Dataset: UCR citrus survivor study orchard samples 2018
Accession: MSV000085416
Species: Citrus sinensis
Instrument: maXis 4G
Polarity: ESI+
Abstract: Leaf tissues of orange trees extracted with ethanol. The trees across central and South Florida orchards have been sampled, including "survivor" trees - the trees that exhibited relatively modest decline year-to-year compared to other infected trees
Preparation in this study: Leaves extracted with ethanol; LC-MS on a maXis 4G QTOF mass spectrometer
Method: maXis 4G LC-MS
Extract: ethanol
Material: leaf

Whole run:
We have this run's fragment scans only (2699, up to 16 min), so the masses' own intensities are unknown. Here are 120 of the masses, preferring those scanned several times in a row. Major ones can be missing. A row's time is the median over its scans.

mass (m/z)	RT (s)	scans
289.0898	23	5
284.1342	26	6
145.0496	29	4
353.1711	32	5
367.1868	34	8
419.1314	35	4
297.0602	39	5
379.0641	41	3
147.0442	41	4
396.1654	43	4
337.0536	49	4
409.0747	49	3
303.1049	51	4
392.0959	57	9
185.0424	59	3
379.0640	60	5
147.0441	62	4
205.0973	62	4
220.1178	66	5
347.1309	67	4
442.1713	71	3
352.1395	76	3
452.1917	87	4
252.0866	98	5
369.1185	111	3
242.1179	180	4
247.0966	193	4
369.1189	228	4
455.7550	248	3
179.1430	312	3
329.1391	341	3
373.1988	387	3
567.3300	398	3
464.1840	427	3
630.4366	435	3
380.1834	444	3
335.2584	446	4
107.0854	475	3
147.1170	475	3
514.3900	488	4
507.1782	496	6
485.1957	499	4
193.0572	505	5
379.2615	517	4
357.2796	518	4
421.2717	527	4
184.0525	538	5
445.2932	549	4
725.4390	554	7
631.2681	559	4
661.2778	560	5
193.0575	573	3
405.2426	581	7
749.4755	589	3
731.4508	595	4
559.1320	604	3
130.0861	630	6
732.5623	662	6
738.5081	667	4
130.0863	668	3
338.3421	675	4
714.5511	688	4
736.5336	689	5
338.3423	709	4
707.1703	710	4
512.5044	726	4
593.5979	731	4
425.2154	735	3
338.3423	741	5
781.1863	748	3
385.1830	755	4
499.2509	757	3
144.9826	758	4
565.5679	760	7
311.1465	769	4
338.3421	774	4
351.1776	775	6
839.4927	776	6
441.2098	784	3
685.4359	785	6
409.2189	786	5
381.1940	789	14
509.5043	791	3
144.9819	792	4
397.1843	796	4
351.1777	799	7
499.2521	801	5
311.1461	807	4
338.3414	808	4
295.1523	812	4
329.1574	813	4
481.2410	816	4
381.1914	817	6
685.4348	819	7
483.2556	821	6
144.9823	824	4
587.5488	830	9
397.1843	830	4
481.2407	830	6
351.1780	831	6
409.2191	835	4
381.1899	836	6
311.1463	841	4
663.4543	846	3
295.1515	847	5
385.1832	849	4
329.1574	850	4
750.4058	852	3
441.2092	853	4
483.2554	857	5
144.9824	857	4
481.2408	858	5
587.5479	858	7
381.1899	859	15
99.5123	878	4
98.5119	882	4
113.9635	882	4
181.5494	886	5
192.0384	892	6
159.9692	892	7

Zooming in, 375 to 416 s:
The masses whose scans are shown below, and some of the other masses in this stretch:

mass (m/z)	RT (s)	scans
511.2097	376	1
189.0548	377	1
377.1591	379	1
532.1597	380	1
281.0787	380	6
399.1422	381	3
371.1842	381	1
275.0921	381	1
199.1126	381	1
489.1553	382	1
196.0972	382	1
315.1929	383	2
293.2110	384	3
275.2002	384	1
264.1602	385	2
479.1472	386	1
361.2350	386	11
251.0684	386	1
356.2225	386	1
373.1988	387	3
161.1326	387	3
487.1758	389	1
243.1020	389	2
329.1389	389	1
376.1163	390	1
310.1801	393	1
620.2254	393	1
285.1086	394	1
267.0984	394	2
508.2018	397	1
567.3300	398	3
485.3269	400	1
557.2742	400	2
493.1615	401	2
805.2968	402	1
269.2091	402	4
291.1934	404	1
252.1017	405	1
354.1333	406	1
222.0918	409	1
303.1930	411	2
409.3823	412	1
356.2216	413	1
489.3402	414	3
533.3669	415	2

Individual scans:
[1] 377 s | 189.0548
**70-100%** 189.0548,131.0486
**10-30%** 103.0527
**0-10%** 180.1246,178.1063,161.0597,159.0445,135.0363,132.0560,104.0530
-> Composition C11H9O3+; not identified further. This scan alone may not settle the call. Confidence 0.93.
Annotated peaks:
- 131.0486 C9H7O+ (C2H2O2 lost)
- 159.0445 C10H7O2+ (CH2O lost)
- 161.0597 C10H9O2+ (CO lost)
- 189.0548 C11H9O3+ (precursor)
Structure candidates, most likely first:
- 4% benzo[f][1,3]benzodioxol-5-ol, Oc1cccc2cc3c(cc12)OCO3 as [M+H]+
- 4% 3-(1,3-benzodioxol-5-yl)-2-methylprop-2-enoic acid, CC(=Cc1ccc2c(c1)OCO2)C(=O)O as [M+H-H2O]+
- 4% 4-(1,3-benzodioxol-5-yl)but-3-yn-2-one, CC(=O)C#Cc1ccc2c(c1)OCO2 as [M+H]+
- 88% other

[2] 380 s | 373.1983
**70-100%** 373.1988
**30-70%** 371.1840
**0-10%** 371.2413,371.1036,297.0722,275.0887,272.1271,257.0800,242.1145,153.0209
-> Tentative composition C20H30NaO5+.

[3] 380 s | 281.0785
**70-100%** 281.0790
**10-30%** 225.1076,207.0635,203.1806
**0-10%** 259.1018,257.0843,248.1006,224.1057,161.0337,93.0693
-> Tentative composition C15H14NaO4+. This scan alone may not settle the call.

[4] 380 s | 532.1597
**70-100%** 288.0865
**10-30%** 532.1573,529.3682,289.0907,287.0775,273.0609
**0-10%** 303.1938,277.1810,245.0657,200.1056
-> Ion C29H26NO9+, likely [M+H]+ of C29H25NO9; structure open. Confidence 0.76.
Annotated peaks:
- 245.0657 C10H13O7+
- 273.0609 C11H13O8+
- 287.0775 C12H15O8+
- 288.0865 C15H14NO5+
- 532.1573 C29H26NO9+ (precursor)
Structure candidates for C29H25NO9 [M+H]+, most likely first:
- 45% COc1cc(O)c2c(=O)c3ccc(O)c(OC4c5c(ccc6ccc(=O)oc56)OC(C)(C)C4O)c3n(C)c2c1
- 55% other

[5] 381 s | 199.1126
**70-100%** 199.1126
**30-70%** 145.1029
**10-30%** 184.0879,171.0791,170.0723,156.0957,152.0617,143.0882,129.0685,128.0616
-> Composition C14H15O+; not identified further. This scan alone may not settle the call.

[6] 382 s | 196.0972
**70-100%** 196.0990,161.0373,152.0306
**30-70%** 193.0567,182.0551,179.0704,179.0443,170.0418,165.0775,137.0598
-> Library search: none. No formula scored well. Losses from the precursor: NH3 to 179.0704.

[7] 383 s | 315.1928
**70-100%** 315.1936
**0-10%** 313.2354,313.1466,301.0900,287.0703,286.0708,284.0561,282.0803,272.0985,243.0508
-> Composition C18H28NaO3+; not identified further. This ion alone may not settle the call.

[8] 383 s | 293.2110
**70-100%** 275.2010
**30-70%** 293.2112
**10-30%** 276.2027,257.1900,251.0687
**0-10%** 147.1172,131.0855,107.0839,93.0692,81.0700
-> Ion C18H29O3+, likely [M+H]+ of C18H28O3; structure open. Confidence 0.82.
Annotated peaks:
- 81.0700 C6H9+
- 93.0692 C7H9+
- 131.0855 C10H11+
- 147.1172 C11H15+
- 257.1900 C18H25O+ (2 H2O lost)
- 275.2010 C18H27O2+ (H2O lost)
- 293.2112 C18H29O3+ (precursor)
Structure candidates for C18H28O3 [M+H]+, most likely first:
- 11% 10-OPDA, CCC=CCC1C=CC(=O)C1CCCCCCCC(=O)O
- 11% 8-[3-oxo-2-[(E)-pent-2-enyl]cyclopenten-1-yl]octanoic acid, CCC=CCC1=C(CCCCCCCC(=O)O)CCC1=O
- 78% other

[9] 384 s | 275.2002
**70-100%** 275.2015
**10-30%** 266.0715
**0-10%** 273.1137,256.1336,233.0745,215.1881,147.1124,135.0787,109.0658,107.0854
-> Tentative composition C18H27O2+.

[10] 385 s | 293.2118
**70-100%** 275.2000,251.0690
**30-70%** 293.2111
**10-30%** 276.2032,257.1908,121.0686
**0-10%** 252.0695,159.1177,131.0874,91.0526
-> Ion C18H29O3+, likely [M+H]+ of C18H28O3; structure open. Confidence 0.77.
Annotated peaks:
- 159.1177 C12H15+
- 257.1908 C18H25O+ (2 H2O lost)
- 275.2000 C18H27O2+ (H2O lost)
- 293.2111 C18H29O3+ (precursor)

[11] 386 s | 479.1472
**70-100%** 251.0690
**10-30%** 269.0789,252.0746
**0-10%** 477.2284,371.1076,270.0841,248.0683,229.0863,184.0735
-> Composition C28H24NaO6+; not identified further. Confidence 0.99. Likely class: Coumarins and derivatives.
Annotated peaks:
- 229.0863 C14H13O3+
- 251.0690 C14H12NaO3+
- 269.0789 C14H14NaO4+
- 371.1076 C27H15O2+

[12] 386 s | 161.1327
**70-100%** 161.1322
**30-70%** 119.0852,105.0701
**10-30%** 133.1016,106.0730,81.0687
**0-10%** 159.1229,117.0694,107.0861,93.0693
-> Composition C12H17+; not identified further. Confidence 0.99.
Annotated peaks:
- 93.0693 C7H9+ (C5H8 lost)
- 105.0701 C8H9+ (C4H8 lost)
- 107.0861 C8H11+ (C4H6 lost)
- 117.0694 C9H9+ (C3H8 lost)
- 119.0852 C9H11+ (C3H6 lost)
- 133.1016 C10H13+ (C2H4 lost)
- 161.1322 C12H17+ (precursor)

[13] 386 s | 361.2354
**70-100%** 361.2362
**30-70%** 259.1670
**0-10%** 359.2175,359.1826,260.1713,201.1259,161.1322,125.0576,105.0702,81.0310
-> Ion C20H34NaO4+, likely [M+Na]+ of C20H34O4; structure open. Confidence 0.97. Likely class: Prenol lipids.
Annotated peaks:
- 81.0310 C3H6NaO+
- 105.0702 C8H9+
- 125.0576 C5H10NaO2+
- 161.1322 C12H17+
- 201.1259 C12H18NaO+
- 259.1670 C15H24NaO2+
- 361.2362 C20H34NaO4+ (precursor)

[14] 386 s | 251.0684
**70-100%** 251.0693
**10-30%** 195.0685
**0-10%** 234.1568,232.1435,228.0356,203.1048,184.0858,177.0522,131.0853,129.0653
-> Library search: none. No formula scored well. By mass alone: 131.0853 C10H11+, 129.0653 C5H9N2O2+.

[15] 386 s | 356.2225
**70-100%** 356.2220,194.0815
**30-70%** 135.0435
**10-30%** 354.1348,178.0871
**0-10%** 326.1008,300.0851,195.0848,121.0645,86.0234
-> Tentative composition C22H30NO3+. Confidence 0.75.
Annotated peaks:
- 86.0234 C3H4NO2+
- 121.0645 C8H9O+
- 135.0435 C8H7O2+
- 178.0871 C10H12NO2+
- 194.0815 C10H12NO3+
- 356.2220 C22H30NO3+ (precursor)

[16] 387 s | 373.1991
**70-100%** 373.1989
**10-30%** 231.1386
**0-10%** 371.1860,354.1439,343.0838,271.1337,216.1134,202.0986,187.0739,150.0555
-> Tentative composition C20H30NaO5+.

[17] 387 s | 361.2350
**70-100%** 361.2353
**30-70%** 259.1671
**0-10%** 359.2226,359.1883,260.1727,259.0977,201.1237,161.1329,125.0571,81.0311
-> Ion C20H34NaO4+, likely [M+Na]+ of C20H34O4; structure open. Confidence 0.97. Likely class: Prenol lipids.
Annotated peaks:
- 81.0311 C3H6NaO+
- 125.0571 C5H10NaO2+
- 161.1329 C12H17+
- 259.1671 C15H24NaO2+
- 361.2353 C20H34NaO4+ (precursor)

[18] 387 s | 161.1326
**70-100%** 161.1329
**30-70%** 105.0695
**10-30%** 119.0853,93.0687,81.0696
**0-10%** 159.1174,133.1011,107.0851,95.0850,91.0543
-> Composition C12H17+; not identified further. Confidence 0.99.
Annotated peaks:
- 81.0696 C6H9+ (C6H8 lost)
- 91.0543 C7H7+ (C5H10 lost)
- 95.0850 C7H11+ (C5H6 lost)
- 105.0695 C8H9+ (C4H8 lost)
- 107.0851 C8H11+ (C4H6 lost)
- 119.0853 C9H11+ (C3H6 lost)
- 133.1011 C10H13+ (C2H4 lost)
- 161.1329 C12H17+ (precursor)

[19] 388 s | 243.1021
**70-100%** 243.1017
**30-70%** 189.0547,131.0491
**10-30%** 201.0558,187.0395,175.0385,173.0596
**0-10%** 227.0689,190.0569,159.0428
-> Composition C15H15O3+; not identified further. Confidence 1.00. Likely class: Coumarins and derivatives.
Annotated peaks:
- 131.0491 C9H7O+
- 173.0596 C11H9O2+ (C4H6O lost)
- 175.0385 C10H7O3+ (C5H8 lost)
- 187.0395 C11H7O3+ (C4H8 lost)
- 189.0547 C11H9O3+ (C4H6 lost)
- 243.1017 C15H15O3+ (precursor)

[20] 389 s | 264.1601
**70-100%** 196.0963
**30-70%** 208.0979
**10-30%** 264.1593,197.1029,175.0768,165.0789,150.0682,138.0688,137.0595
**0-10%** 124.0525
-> Ion C15H22NO3+, likely [M+H]+ of C15H21NO3; structure open. This scan alone may not settle the call. Confidence 0.83.
Annotated peaks:
- 137.0595 C8H9O2+
- 150.0682 C9H10O2+•
- 165.0789 C9H11NO2+•
- 196.0963 C10H14NO3+ (C5H8 lost)
- 208.0979 C11H14NO3+ (C4H8 lost)
- 264.1593 C15H22NO3+ (precursor)

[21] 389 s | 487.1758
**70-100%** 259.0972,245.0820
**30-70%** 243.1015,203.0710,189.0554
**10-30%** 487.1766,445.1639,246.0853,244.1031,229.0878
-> Ion C29H27O7+, likely [M+H]+ of C29H26O7; structure open. Confidence 0.86.
Annotated peaks:
- 189.0554 C11H9O3+
- 203.0710 C12H11O3+
- 243.1015 C15H15O3+
- 245.0820 C14H13O4+
- 259.0972 C15H15O4+
- 445.1639 C27H25O6+ (C2H2O lost)
- 487.1766 C29H27O7+ (precursor)

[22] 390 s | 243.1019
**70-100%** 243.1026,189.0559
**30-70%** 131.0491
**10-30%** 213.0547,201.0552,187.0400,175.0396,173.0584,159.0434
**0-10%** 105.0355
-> Composition C15H15O3+; not identified further. Confidence 1.00. Likely class: Coumarins and derivatives.
Annotated peaks:
- 131.0491 C9H7O+
- 159.0434 C10H7O2+ (C5H8O lost)
- 175.0396 C10H7O3+ (C5H8 lost)
- 187.0400 C11H7O3+ (C4H8 lost)
- 201.0552 C12H9O3+ (C3H6 lost)
- 213.0547 C13H9O3+ (C2H6 lost)
- 243.1026 C15H15O3+ (precursor)

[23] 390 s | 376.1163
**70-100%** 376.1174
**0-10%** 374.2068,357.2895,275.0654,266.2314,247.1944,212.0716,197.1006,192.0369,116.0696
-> Tentative composition C20H19NNaO5+. This scan alone may not settle the call.

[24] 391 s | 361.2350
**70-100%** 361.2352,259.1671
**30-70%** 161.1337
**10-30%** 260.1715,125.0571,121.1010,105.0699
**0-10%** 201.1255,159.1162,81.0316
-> Ion C20H34NaO4+, likely [M+Na]+ of C20H34O4; structure open. Confidence 0.94. Likely class: Prenol lipids.
Annotated peaks:
- 81.0316 C3H6NaO+
- 105.0699 C8H9+
- 121.1010 C9H13+
- 125.0571 C5H10NaO2+
- 159.1162 C12H15+
- 201.1255 C12H18NaO+
- 259.1671 C15H24NaO2+
- 361.2352 C20H34NaO4+ (precursor)

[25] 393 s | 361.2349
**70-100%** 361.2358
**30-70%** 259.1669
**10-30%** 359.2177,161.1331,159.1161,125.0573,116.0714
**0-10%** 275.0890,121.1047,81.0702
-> Ion C20H34NaO4+, likely [M+Na]+ of C20H34O4; structure open. Confidence 0.92. Likely class: Prenol lipids.
Annotated peaks:
- 81.0702 C6H9+
- 125.0573 C5H10NaO2+
- 159.1161 C12H15+
- 161.1331 C12H17+
- 259.1669 C15H24NaO2+
- 361.2358 C20H34NaO4+ (precursor)

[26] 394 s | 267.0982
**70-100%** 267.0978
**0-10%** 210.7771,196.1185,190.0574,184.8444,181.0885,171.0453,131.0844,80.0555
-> Tentative composition C15H16NaO3+. This ion alone may not settle the call.

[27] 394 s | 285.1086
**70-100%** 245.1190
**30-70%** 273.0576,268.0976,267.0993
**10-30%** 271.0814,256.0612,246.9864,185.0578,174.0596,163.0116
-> Tentative composition C15H18NaO4+. This scan alone may not settle the call. Some main peaks are unassigned, so the spectrum may be mixed.

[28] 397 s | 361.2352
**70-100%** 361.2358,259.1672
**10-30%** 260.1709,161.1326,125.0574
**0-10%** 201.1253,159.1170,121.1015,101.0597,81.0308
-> Ion C20H34NaO4+, likely [M+Na]+ of C20H34O4; structure open. Confidence 0.96. Likely class: Prenol lipids.
Annotated peaks:
- 81.0308 C3H6NaO+
- 101.0597 C5H9O2+
- 121.1015 C9H13+
- 125.0574 C5H10NaO2+
- 159.1170 C12H15+
- 161.1326 C12H17+
- 201.1253 C12H18NaO+
- 259.1672 C15H24NaO2+
- 361.2358 C20H34NaO4+ (precursor)

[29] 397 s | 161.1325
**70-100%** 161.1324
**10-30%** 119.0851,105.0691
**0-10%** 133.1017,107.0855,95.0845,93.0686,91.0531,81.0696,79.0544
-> Composition C12H17+; not identified further. Confidence 0.99.
Annotated peaks:
- 79.0544 C6H7+ (C6H10 lost)
- 81.0696 C6H9+ (C6H8 lost)
- 105.0691 C8H9+ (C4H8 lost)
- 107.0855 C8H11+ (C4H6 lost)
- 119.0851 C9H11+ (C3H6 lost)
- 133.1017 C10H13+ (C2H4 lost)
- 161.1324 C12H17+ (precursor)

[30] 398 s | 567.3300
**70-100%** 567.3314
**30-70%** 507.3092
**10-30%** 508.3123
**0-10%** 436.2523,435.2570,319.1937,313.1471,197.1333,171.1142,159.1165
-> Ion C32H48NaO7+, likely [M+Na]+ of C32H48O7; structure open. Confidence 0.94.
Annotated peaks:
- 507.3092 C30H44NaO5+ (C2H4O2 lost)
- 567.3314 C32H48NaO7+ (precursor)

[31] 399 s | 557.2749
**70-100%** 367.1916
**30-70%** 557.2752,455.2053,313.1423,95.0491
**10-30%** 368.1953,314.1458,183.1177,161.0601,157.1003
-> Tentative composition C31H41O9+. This scan alone may not settle the call. Confidence 0.79.
Annotated peaks:
- 95.0491 C6H7O+
- 157.1003 C12H13+
- 161.0601 C10H9O2+
- 183.1177 C14H15+
- 313.1423 C19H21O4+
- 367.1916 C23H27O4+
- 455.2053 C26H31O7+
- 557.2752 C31H41O9+ (precursor)

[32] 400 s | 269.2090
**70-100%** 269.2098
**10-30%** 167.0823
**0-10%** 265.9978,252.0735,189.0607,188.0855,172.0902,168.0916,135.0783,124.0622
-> Tentative composition C14H30NaO3+. Possibly formed in the source.

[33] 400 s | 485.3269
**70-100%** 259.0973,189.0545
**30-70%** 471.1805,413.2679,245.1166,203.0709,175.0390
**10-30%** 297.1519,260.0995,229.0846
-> Ion C30H45O5+, likely [M+H]+ of C30H44O5; structure open. Confidence 0.74.
Annotated peaks:
- 175.0390 C10H7O3+
- 189.0545 C11H9O3+
- 203.0709 C12H11O3+
- 245.1166 C15H17O3+
- 259.0973 C15H15O4+
- 413.2679 C26H37O4+ (C4H8O lost)

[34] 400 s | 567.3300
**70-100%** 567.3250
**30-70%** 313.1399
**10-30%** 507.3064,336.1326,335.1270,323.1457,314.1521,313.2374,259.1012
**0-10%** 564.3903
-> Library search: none. No formula scored well.

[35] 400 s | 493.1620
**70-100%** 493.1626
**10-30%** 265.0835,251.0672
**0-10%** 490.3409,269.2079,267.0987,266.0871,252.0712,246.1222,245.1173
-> Ion C29H26NaO6+, likely [M+Na]+ of C29H26O6; structure open. Confidence 0.82. Likely class: Coumarins and derivatives.
Annotated peaks:
- 251.0672 C14H12NaO3+
- 265.0835 C15H14NaO3+
- 267.0987 C15H16NaO3+
- 493.1626 C29H26NaO6+ (precursor)

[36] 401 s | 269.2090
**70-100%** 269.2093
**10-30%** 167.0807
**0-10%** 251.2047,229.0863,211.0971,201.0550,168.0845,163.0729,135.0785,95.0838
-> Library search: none. No formula scored well.

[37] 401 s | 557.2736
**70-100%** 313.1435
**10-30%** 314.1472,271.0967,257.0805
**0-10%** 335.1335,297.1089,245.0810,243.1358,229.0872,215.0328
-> Tentative composition C31H41O9+. Confidence 0.81.
Annotated peaks:
- 245.0810 C14H13O4+
- 257.0805 C15H13O4+
- 271.0967 C16H15O4+
- 313.1435 C19H21O4+
- 335.1335 C14H23O9+

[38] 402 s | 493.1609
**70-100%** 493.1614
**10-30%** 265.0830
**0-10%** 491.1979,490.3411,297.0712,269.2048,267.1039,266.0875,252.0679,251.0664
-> Ion C29H26NaO6+, likely [M+Na]+ of C29H26O6; structure open. This scan alone may not settle the call. Confidence 0.78.
Annotated peaks:
- 265.0830 C15H14NaO3+
- 493.1614 C29H26NaO6+ (precursor)

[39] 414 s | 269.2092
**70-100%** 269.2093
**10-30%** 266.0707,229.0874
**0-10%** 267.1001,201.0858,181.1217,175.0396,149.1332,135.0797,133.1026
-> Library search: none. No formula scored well.

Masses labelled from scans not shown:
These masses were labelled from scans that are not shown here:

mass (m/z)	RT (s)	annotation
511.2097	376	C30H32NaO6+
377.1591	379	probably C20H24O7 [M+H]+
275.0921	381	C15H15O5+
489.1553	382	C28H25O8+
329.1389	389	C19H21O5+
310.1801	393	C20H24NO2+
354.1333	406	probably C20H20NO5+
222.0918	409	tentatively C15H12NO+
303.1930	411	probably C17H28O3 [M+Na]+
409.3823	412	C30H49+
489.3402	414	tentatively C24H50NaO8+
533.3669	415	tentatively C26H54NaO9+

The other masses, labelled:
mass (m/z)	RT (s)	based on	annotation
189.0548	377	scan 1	probably C11H9O3+
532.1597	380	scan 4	probably C29H25NO9 [M+H]+
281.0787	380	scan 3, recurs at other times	tentatively C15H14NaO4+ (perhaps background, or a peak's tail)
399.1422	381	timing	probably [M+Na]+ of the molecule that gives 377.1591 (C20H24O7)
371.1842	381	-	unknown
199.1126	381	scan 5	probably C14H15O+
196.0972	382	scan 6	unknown
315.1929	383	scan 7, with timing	probably [M+Na]+ of the molecule that gives 293.2110 (C18H28O3)
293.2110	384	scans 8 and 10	probably C18H28O3 [M+H]+
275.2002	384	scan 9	tentatively C18H27O2+
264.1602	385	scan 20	probably C15H21NO3 [M+H]+
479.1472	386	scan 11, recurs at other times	C28H24NaO6+ (perhaps background, or a peak's tail)
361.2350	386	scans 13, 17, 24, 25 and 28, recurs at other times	probably C20H34O4 [M+Na]+ (perhaps background, or a peak's tail)
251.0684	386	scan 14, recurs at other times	unknown (perhaps background, or a peak's tail)
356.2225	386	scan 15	tentatively C22H30NO3+
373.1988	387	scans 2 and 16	tentatively C20H30NaO5+
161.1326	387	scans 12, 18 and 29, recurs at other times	C12H17+ (perhaps background, or a peak's tail)
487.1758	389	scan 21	probably C29H26O7 [M+H]+
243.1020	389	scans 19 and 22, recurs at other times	C15H15O3+ (perhaps background, or a peak's tail)
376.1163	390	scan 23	tentatively C20H19NNaO5+
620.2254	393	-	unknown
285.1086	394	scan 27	tentatively C15H18NaO4+ (the spectrum may be mixed)
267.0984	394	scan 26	tentatively C15H16NaO3+
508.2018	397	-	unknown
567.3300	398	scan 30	probably C32H48O7 [M+Na]+
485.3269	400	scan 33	probably C30H44O5 [M+H]+
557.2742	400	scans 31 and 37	tentatively C31H41O9+
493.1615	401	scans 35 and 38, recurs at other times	probably C29H26O6 [M+Na]+ (perhaps background, or a peak's tail)
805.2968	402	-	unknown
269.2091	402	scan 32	tentatively C14H30NaO3+
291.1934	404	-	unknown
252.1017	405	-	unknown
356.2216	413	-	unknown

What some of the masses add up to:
- At 379 s, 2 masses probably come from one molecule, C20H24O7: 377.1591 [M+H]+ and 399.1422 [M+Na]+.
- At 384 s, 2 masses probably come from one molecule, C18H28O3: 293.2110 [M+H]+ and 315.1929 [M+Na]+.